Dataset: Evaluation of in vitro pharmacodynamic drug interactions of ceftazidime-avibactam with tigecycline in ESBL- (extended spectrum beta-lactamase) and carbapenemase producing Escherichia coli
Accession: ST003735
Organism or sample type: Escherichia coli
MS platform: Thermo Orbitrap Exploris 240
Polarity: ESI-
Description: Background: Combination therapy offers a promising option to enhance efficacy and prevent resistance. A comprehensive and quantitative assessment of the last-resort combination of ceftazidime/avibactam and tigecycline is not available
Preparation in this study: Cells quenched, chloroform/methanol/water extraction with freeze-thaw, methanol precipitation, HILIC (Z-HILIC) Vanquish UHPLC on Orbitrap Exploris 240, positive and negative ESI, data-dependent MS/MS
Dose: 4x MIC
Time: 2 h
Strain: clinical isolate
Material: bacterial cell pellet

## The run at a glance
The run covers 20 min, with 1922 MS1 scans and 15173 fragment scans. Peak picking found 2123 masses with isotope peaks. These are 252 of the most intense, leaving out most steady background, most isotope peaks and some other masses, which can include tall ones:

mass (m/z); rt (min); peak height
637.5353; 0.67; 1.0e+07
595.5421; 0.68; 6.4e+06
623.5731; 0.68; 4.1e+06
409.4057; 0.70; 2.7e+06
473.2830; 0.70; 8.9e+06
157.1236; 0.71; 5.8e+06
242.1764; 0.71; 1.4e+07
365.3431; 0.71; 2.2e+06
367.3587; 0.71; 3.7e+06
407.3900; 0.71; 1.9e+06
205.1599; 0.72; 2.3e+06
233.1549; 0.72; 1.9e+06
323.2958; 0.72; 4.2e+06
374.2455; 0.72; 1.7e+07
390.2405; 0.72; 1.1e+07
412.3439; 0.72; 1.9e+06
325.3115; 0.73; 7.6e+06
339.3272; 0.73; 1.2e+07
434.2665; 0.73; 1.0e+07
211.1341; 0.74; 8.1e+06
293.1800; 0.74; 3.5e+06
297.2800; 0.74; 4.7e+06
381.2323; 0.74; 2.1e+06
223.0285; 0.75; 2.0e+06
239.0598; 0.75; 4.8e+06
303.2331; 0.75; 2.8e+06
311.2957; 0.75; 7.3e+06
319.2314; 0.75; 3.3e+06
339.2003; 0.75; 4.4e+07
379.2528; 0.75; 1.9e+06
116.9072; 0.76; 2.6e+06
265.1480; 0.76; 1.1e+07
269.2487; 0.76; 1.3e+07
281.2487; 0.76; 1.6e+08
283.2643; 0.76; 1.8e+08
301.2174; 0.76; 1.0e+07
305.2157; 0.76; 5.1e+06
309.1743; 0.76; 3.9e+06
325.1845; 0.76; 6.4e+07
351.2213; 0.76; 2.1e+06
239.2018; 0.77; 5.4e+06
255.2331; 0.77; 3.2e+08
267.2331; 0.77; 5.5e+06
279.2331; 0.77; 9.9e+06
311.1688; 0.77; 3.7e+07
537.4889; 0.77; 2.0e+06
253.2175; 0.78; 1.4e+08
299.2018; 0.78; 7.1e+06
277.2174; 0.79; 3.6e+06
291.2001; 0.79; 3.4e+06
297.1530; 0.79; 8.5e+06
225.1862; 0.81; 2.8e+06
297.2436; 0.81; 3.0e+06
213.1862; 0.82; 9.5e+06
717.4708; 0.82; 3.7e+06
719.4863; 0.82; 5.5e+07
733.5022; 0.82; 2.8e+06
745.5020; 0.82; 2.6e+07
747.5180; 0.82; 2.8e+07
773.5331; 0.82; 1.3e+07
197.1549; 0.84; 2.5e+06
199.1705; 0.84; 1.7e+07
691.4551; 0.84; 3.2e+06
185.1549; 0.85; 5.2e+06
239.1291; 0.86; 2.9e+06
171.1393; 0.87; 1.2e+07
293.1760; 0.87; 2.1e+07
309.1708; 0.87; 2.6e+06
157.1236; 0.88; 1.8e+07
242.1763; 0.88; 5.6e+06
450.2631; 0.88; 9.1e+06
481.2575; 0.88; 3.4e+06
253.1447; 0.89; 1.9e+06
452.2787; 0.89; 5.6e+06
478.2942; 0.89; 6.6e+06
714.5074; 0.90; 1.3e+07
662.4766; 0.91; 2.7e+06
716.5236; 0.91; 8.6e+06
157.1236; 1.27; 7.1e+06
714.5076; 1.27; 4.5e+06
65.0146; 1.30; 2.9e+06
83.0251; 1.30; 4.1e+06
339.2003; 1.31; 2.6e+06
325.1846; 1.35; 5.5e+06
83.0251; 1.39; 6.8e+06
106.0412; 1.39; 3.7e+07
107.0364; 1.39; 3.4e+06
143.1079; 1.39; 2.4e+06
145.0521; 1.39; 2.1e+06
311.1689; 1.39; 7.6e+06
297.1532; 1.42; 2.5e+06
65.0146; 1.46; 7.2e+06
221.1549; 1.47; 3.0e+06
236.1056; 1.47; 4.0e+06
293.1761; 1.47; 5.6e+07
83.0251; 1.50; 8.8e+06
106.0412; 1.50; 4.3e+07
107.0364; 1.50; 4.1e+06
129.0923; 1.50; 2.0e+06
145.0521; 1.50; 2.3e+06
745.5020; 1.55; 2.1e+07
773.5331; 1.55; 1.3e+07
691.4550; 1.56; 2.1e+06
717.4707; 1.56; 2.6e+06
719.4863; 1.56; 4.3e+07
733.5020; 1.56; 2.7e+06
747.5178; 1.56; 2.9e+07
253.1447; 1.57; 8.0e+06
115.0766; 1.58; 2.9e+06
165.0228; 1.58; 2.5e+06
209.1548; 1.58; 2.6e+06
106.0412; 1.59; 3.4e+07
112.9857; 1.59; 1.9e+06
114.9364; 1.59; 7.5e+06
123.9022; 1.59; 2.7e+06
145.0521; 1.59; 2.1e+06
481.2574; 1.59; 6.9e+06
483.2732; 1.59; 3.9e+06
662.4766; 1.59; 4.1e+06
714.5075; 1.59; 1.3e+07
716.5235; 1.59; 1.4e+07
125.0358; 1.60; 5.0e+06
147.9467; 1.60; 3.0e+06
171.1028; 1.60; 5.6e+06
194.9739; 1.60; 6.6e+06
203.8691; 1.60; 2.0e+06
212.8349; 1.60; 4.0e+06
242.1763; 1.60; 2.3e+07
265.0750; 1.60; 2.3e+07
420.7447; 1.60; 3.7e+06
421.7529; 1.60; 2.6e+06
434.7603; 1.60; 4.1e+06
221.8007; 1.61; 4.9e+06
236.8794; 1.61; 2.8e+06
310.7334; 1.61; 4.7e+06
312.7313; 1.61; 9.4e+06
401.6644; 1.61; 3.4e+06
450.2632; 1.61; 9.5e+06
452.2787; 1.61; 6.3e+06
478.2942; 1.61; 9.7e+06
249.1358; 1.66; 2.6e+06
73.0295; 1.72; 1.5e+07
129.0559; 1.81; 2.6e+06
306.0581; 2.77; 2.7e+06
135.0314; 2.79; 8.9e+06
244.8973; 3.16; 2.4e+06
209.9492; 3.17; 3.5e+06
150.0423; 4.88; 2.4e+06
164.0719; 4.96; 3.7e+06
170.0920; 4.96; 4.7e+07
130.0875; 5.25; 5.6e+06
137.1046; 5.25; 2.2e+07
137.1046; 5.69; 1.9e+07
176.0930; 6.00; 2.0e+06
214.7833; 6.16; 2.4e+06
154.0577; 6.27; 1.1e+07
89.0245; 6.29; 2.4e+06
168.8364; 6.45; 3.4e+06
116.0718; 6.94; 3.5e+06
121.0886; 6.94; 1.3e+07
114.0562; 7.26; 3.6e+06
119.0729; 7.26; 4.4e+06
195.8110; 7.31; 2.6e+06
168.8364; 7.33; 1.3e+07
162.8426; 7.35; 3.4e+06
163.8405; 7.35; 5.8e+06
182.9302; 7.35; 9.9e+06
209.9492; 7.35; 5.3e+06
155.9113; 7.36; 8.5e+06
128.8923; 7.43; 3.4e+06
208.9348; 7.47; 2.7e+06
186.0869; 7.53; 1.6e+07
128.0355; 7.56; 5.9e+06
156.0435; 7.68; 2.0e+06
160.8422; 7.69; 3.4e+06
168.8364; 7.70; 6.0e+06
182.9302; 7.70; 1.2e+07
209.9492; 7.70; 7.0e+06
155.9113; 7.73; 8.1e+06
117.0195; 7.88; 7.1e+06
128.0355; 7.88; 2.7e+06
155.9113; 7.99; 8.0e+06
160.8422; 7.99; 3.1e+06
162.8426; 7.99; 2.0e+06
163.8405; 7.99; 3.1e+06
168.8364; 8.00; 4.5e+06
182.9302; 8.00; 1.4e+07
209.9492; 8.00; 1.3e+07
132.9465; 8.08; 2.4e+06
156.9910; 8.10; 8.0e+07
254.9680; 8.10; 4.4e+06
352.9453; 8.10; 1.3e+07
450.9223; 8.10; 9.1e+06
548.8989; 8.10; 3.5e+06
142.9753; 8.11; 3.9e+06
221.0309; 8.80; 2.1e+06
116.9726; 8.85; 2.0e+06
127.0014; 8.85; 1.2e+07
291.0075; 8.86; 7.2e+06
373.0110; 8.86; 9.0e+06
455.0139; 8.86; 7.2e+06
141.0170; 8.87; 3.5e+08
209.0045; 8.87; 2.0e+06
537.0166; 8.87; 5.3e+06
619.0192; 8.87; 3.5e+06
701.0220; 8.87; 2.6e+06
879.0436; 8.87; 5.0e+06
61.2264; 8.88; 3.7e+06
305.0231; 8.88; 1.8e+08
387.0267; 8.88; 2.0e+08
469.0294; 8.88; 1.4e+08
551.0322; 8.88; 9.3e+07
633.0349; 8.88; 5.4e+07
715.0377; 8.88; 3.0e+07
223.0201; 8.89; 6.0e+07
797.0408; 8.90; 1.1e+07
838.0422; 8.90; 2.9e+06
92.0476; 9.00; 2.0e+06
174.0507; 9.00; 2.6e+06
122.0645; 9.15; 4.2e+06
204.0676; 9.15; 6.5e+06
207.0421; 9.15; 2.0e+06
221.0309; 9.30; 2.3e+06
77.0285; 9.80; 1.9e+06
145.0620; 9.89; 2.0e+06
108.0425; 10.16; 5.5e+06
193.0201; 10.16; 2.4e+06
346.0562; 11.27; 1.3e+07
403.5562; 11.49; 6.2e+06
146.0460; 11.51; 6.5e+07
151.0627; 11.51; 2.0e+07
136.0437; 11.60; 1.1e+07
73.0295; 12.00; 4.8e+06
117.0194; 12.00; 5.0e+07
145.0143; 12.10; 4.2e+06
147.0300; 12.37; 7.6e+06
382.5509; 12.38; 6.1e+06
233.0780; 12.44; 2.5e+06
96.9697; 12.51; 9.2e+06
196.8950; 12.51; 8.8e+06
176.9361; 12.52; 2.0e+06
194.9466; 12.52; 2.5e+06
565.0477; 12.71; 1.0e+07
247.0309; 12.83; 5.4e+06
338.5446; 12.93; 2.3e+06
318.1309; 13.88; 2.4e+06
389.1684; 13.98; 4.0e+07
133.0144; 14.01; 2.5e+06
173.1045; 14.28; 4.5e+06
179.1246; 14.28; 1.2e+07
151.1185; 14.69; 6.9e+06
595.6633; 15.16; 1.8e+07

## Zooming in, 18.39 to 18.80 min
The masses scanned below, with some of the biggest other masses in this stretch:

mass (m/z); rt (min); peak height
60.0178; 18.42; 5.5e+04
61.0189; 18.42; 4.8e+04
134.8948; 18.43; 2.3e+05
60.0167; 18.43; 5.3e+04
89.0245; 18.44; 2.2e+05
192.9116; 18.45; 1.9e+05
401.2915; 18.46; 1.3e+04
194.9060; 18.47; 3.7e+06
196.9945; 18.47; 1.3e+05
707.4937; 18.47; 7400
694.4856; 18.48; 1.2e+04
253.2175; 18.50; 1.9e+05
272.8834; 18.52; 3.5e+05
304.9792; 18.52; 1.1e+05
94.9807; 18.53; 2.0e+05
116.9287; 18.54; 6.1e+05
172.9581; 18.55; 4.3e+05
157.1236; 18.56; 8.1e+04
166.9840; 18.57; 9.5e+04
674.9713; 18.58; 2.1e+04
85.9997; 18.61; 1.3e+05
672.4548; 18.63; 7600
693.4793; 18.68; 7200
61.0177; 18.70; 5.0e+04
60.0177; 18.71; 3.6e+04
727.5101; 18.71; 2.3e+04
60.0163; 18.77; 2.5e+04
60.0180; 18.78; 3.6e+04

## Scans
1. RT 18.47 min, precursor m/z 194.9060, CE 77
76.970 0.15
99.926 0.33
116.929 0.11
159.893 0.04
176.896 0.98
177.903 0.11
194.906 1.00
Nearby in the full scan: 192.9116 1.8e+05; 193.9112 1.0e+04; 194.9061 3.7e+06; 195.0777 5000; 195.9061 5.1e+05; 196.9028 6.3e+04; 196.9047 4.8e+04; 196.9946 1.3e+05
Reads as inorganic or metal-containing ion.

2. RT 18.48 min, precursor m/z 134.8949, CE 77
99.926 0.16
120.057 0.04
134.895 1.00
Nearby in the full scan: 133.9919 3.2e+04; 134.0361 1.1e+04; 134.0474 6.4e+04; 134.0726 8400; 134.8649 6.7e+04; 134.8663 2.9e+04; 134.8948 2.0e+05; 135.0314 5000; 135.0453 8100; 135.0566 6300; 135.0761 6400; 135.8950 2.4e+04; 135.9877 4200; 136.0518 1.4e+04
Reads as inorganic or metal-containing ion. This scan alone may not settle the call.

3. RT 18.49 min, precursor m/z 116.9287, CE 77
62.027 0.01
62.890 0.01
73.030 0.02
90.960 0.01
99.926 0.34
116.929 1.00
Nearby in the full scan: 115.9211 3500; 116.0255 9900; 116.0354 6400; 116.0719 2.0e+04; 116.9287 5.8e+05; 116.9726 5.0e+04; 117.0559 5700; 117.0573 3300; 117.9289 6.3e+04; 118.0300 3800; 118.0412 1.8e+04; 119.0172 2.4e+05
Reads as inorganic or metal-containing ion.

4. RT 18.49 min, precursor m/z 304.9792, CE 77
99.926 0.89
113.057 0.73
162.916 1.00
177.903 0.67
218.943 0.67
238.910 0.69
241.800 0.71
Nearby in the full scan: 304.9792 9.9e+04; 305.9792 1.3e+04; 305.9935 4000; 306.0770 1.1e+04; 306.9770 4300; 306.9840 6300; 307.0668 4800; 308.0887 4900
Reads as inorganic or metal-containing ion.

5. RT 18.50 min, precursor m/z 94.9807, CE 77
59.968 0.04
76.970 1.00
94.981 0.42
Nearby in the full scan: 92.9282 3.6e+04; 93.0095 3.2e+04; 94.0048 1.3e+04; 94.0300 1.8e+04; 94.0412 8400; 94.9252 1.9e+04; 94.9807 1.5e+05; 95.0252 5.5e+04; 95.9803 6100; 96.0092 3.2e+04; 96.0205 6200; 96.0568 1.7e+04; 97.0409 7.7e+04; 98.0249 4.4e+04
Ion formula CH3O3S-; adduct and structure open. This scan alone may not settle the call.
Possible structures for CH4O3S [M-H]- (probability): Methanesulfonic acid, CS(=O)(=O)O 0.23 | C=S(=O)(O)O 0.03 | not listed 0.74
Assigned peaks: 94.981 = precursor | 76.970 = CHO2S- (H2O lost)

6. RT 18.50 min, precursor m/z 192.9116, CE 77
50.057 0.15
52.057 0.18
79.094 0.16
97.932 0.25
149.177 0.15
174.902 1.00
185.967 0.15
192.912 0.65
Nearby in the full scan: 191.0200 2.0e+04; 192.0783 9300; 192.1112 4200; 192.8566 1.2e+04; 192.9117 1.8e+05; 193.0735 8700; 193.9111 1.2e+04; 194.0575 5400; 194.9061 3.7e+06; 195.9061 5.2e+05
Reads as inorganic or metal-containing ion. This scan alone may not settle the call.

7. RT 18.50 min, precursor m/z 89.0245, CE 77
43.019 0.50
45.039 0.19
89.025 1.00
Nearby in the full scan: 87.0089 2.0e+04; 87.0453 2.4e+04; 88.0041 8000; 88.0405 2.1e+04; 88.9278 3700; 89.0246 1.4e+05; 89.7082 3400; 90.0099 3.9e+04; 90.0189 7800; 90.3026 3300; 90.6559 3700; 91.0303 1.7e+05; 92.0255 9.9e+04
Ion formula C3H5O3-; adduct and structure open. This scan alone may not settle the call.
Assigned peaks: 89.025 = precursor | 43.019 = C2H3O- (CH2O2 lost)

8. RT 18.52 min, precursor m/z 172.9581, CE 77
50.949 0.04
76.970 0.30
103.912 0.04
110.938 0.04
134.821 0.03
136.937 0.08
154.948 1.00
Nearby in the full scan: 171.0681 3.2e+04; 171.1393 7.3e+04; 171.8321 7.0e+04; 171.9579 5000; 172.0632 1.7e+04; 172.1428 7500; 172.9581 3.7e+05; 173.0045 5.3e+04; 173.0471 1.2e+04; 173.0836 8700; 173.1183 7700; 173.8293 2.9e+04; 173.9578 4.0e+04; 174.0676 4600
Best ion formula, uncertain: C2H5O5S2-. This scan alone may not settle the call.
Assigned peaks: 154.948 = C2H3O4S2- (H2O lost) | 136.937 = C2HO3S2- (2 H2O lost) | 76.970 = CHO2S- (CH4O3S lost)

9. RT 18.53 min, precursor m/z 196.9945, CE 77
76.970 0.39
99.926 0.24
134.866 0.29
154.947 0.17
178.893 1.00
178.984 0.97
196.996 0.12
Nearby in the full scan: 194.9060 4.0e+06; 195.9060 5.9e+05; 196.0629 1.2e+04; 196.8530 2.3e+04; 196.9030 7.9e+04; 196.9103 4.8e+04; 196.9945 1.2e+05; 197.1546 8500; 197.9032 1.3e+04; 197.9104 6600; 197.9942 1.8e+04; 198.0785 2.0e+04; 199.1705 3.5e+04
Reads as inorganic or metal-containing ion. The spectrum may be mixed.

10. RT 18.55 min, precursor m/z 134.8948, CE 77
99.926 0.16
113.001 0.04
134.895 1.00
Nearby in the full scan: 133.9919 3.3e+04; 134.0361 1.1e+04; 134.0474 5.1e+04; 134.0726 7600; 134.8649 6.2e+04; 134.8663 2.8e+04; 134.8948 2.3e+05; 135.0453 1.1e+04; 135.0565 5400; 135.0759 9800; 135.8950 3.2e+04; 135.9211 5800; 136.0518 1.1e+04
Reads as inorganic or metal-containing ion. This scan alone may not settle the call.

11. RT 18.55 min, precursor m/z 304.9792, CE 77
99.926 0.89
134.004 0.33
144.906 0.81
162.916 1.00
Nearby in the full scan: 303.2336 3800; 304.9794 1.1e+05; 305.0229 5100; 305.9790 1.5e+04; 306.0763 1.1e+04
Reads as inorganic or metal-containing ion.

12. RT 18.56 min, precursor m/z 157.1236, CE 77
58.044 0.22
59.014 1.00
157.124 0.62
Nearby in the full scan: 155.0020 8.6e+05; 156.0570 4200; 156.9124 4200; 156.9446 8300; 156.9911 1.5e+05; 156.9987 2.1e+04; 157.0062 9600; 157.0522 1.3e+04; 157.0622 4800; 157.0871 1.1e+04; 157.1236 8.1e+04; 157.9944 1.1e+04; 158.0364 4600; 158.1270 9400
C9H17O2-; most likely C9H18O2 as [M-H]-. No structure assigned. This scan alone may not settle the call. The spectrum may be mixed.
Possible structures for C9H18O2 [M-H]- (probability): Heptyl acetate, CCCCCCCOC(C)=O 0.26 | not listed 0.74
Assigned peaks: 157.124 = precursor | 59.014 = C2H3O2- (C7H14 lost)

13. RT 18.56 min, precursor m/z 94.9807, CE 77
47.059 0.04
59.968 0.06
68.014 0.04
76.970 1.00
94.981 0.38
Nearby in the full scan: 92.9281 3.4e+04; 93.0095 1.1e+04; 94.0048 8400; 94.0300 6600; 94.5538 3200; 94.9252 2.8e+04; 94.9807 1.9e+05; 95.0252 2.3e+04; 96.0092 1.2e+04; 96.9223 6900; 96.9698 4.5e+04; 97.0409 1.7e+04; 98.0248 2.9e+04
Ion formula CH3O3S-; adduct and structure open. This scan alone may not settle the call.
Possible structures for CH4O3S [M-H]- (probability): Methanesulfonic acid, CS(=O)(=O)O 0.23 | C=S(=O)(O)O 0.03 | not listed 0.74
Assigned peaks: 94.981 = precursor | 76.970 = CHO2S- (H2O lost)

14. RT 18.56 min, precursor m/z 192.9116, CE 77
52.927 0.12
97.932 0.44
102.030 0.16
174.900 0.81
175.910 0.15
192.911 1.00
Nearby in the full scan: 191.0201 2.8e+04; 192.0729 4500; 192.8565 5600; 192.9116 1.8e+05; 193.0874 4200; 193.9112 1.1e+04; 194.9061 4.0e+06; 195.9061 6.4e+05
Reads as inorganic or metal-containing ion. This scan alone may not settle the call.

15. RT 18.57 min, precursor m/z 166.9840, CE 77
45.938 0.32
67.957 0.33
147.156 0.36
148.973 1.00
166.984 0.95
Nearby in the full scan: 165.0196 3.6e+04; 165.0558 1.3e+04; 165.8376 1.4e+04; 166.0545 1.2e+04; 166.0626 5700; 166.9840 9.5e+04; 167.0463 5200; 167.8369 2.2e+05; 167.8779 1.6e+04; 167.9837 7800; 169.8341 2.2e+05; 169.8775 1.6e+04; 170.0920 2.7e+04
Reads as inorganic or metal-containing ion.

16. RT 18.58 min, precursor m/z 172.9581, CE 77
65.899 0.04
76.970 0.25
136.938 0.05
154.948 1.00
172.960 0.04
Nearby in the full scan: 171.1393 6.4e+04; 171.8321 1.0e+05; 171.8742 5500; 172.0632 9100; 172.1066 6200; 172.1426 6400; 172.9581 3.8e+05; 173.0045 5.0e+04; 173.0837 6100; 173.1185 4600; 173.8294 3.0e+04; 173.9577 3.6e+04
Best ion formula, uncertain: C2H5O5S2-. This scan alone may not settle the call.
Assigned peaks: 172.960 = precursor | 154.948 = C2H3O4S2- (H2O lost) | 136.938 = C2HO3S2- (2 H2O lost) | 76.970 = CHO2S- (CH4O3S lost)

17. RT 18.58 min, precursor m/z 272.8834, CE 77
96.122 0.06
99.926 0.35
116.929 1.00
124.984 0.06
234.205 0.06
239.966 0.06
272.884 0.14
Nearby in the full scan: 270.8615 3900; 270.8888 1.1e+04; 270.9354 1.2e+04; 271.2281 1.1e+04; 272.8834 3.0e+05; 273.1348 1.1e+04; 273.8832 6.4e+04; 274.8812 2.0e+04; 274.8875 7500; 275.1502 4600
Reads as inorganic or metal-containing ion.

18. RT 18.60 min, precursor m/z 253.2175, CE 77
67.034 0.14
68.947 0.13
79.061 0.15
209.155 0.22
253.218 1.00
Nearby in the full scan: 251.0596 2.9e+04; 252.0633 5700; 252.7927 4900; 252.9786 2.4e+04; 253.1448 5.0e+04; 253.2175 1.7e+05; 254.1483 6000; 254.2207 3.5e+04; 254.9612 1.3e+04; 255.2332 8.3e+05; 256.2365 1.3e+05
C16H29O2-; most likely C16H30O2 as [M-H]-. No structure assigned.

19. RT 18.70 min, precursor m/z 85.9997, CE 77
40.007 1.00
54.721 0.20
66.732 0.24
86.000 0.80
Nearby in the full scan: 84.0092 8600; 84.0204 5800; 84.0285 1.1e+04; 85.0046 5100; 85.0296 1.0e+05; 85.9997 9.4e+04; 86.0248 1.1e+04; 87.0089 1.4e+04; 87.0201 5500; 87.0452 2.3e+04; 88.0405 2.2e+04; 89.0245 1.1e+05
Ion formula CN3O2-; adduct and structure open. This scan alone may not settle the call.

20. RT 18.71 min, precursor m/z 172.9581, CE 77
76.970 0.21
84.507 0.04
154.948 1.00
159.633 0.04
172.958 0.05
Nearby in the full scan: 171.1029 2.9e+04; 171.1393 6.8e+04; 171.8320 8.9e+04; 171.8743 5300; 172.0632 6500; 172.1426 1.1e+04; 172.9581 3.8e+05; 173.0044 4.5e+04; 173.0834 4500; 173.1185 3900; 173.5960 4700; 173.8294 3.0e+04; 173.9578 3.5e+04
Best ion formula, uncertain: C2H5O5S2-. This scan alone may not settle the call.
Assigned peaks: 172.958 = precursor | 154.948 = C2H3O4S2- (H2O lost) | 76.970 = CHO2S- (CH4O3S lost)

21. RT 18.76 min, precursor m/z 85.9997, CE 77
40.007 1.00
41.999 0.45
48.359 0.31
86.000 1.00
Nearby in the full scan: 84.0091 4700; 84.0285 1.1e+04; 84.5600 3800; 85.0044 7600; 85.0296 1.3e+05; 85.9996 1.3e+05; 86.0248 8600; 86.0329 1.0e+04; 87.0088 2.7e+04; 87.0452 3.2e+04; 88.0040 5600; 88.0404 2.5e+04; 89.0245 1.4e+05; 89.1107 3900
Ion formula CN3O2-; adduct and structure open.

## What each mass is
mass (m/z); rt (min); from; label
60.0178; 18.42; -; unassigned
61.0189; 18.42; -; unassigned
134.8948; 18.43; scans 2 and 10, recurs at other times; probably an inorganic or metal-containing ion (perhaps background, or a peak's tail)
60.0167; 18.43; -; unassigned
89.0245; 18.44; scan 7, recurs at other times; probably C3H5O3- (perhaps background, or a peak's tail)
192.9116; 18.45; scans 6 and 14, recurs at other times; probably an inorganic or metal-containing ion (perhaps background, or a peak's tail)
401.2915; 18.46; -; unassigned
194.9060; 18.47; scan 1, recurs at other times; probably an inorganic or metal-containing ion (perhaps background, or a peak's tail)
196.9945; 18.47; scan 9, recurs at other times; probably an inorganic or metal-containing ion (perhaps background, or a peak's tail)
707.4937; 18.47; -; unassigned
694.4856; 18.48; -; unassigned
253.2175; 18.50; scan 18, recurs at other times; probably C16H30O2 [M-H]- (perhaps background, or a peak's tail)
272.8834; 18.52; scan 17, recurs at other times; probably an inorganic or metal-containing ion (perhaps background, or a peak's tail)
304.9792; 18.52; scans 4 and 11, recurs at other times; probably an inorganic or metal-containing ion (perhaps background, or a peak's tail)
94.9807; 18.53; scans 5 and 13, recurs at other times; probably CH3O3S- (perhaps background, or a peak's tail)
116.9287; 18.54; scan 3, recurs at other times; probably an inorganic or metal-containing ion (perhaps background, or a peak's tail)
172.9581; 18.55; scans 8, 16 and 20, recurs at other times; tentatively C2H5O5S2- (perhaps background, or a peak's tail)
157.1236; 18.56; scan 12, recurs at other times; probably C9H18O2 [M-H]- (the spectrum may be mixed) (perhaps background, or a peak's tail)
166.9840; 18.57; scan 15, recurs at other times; probably an inorganic or metal-containing ion (perhaps background, or a peak's tail)
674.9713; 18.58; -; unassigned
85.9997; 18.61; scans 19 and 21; probably CN3O2-
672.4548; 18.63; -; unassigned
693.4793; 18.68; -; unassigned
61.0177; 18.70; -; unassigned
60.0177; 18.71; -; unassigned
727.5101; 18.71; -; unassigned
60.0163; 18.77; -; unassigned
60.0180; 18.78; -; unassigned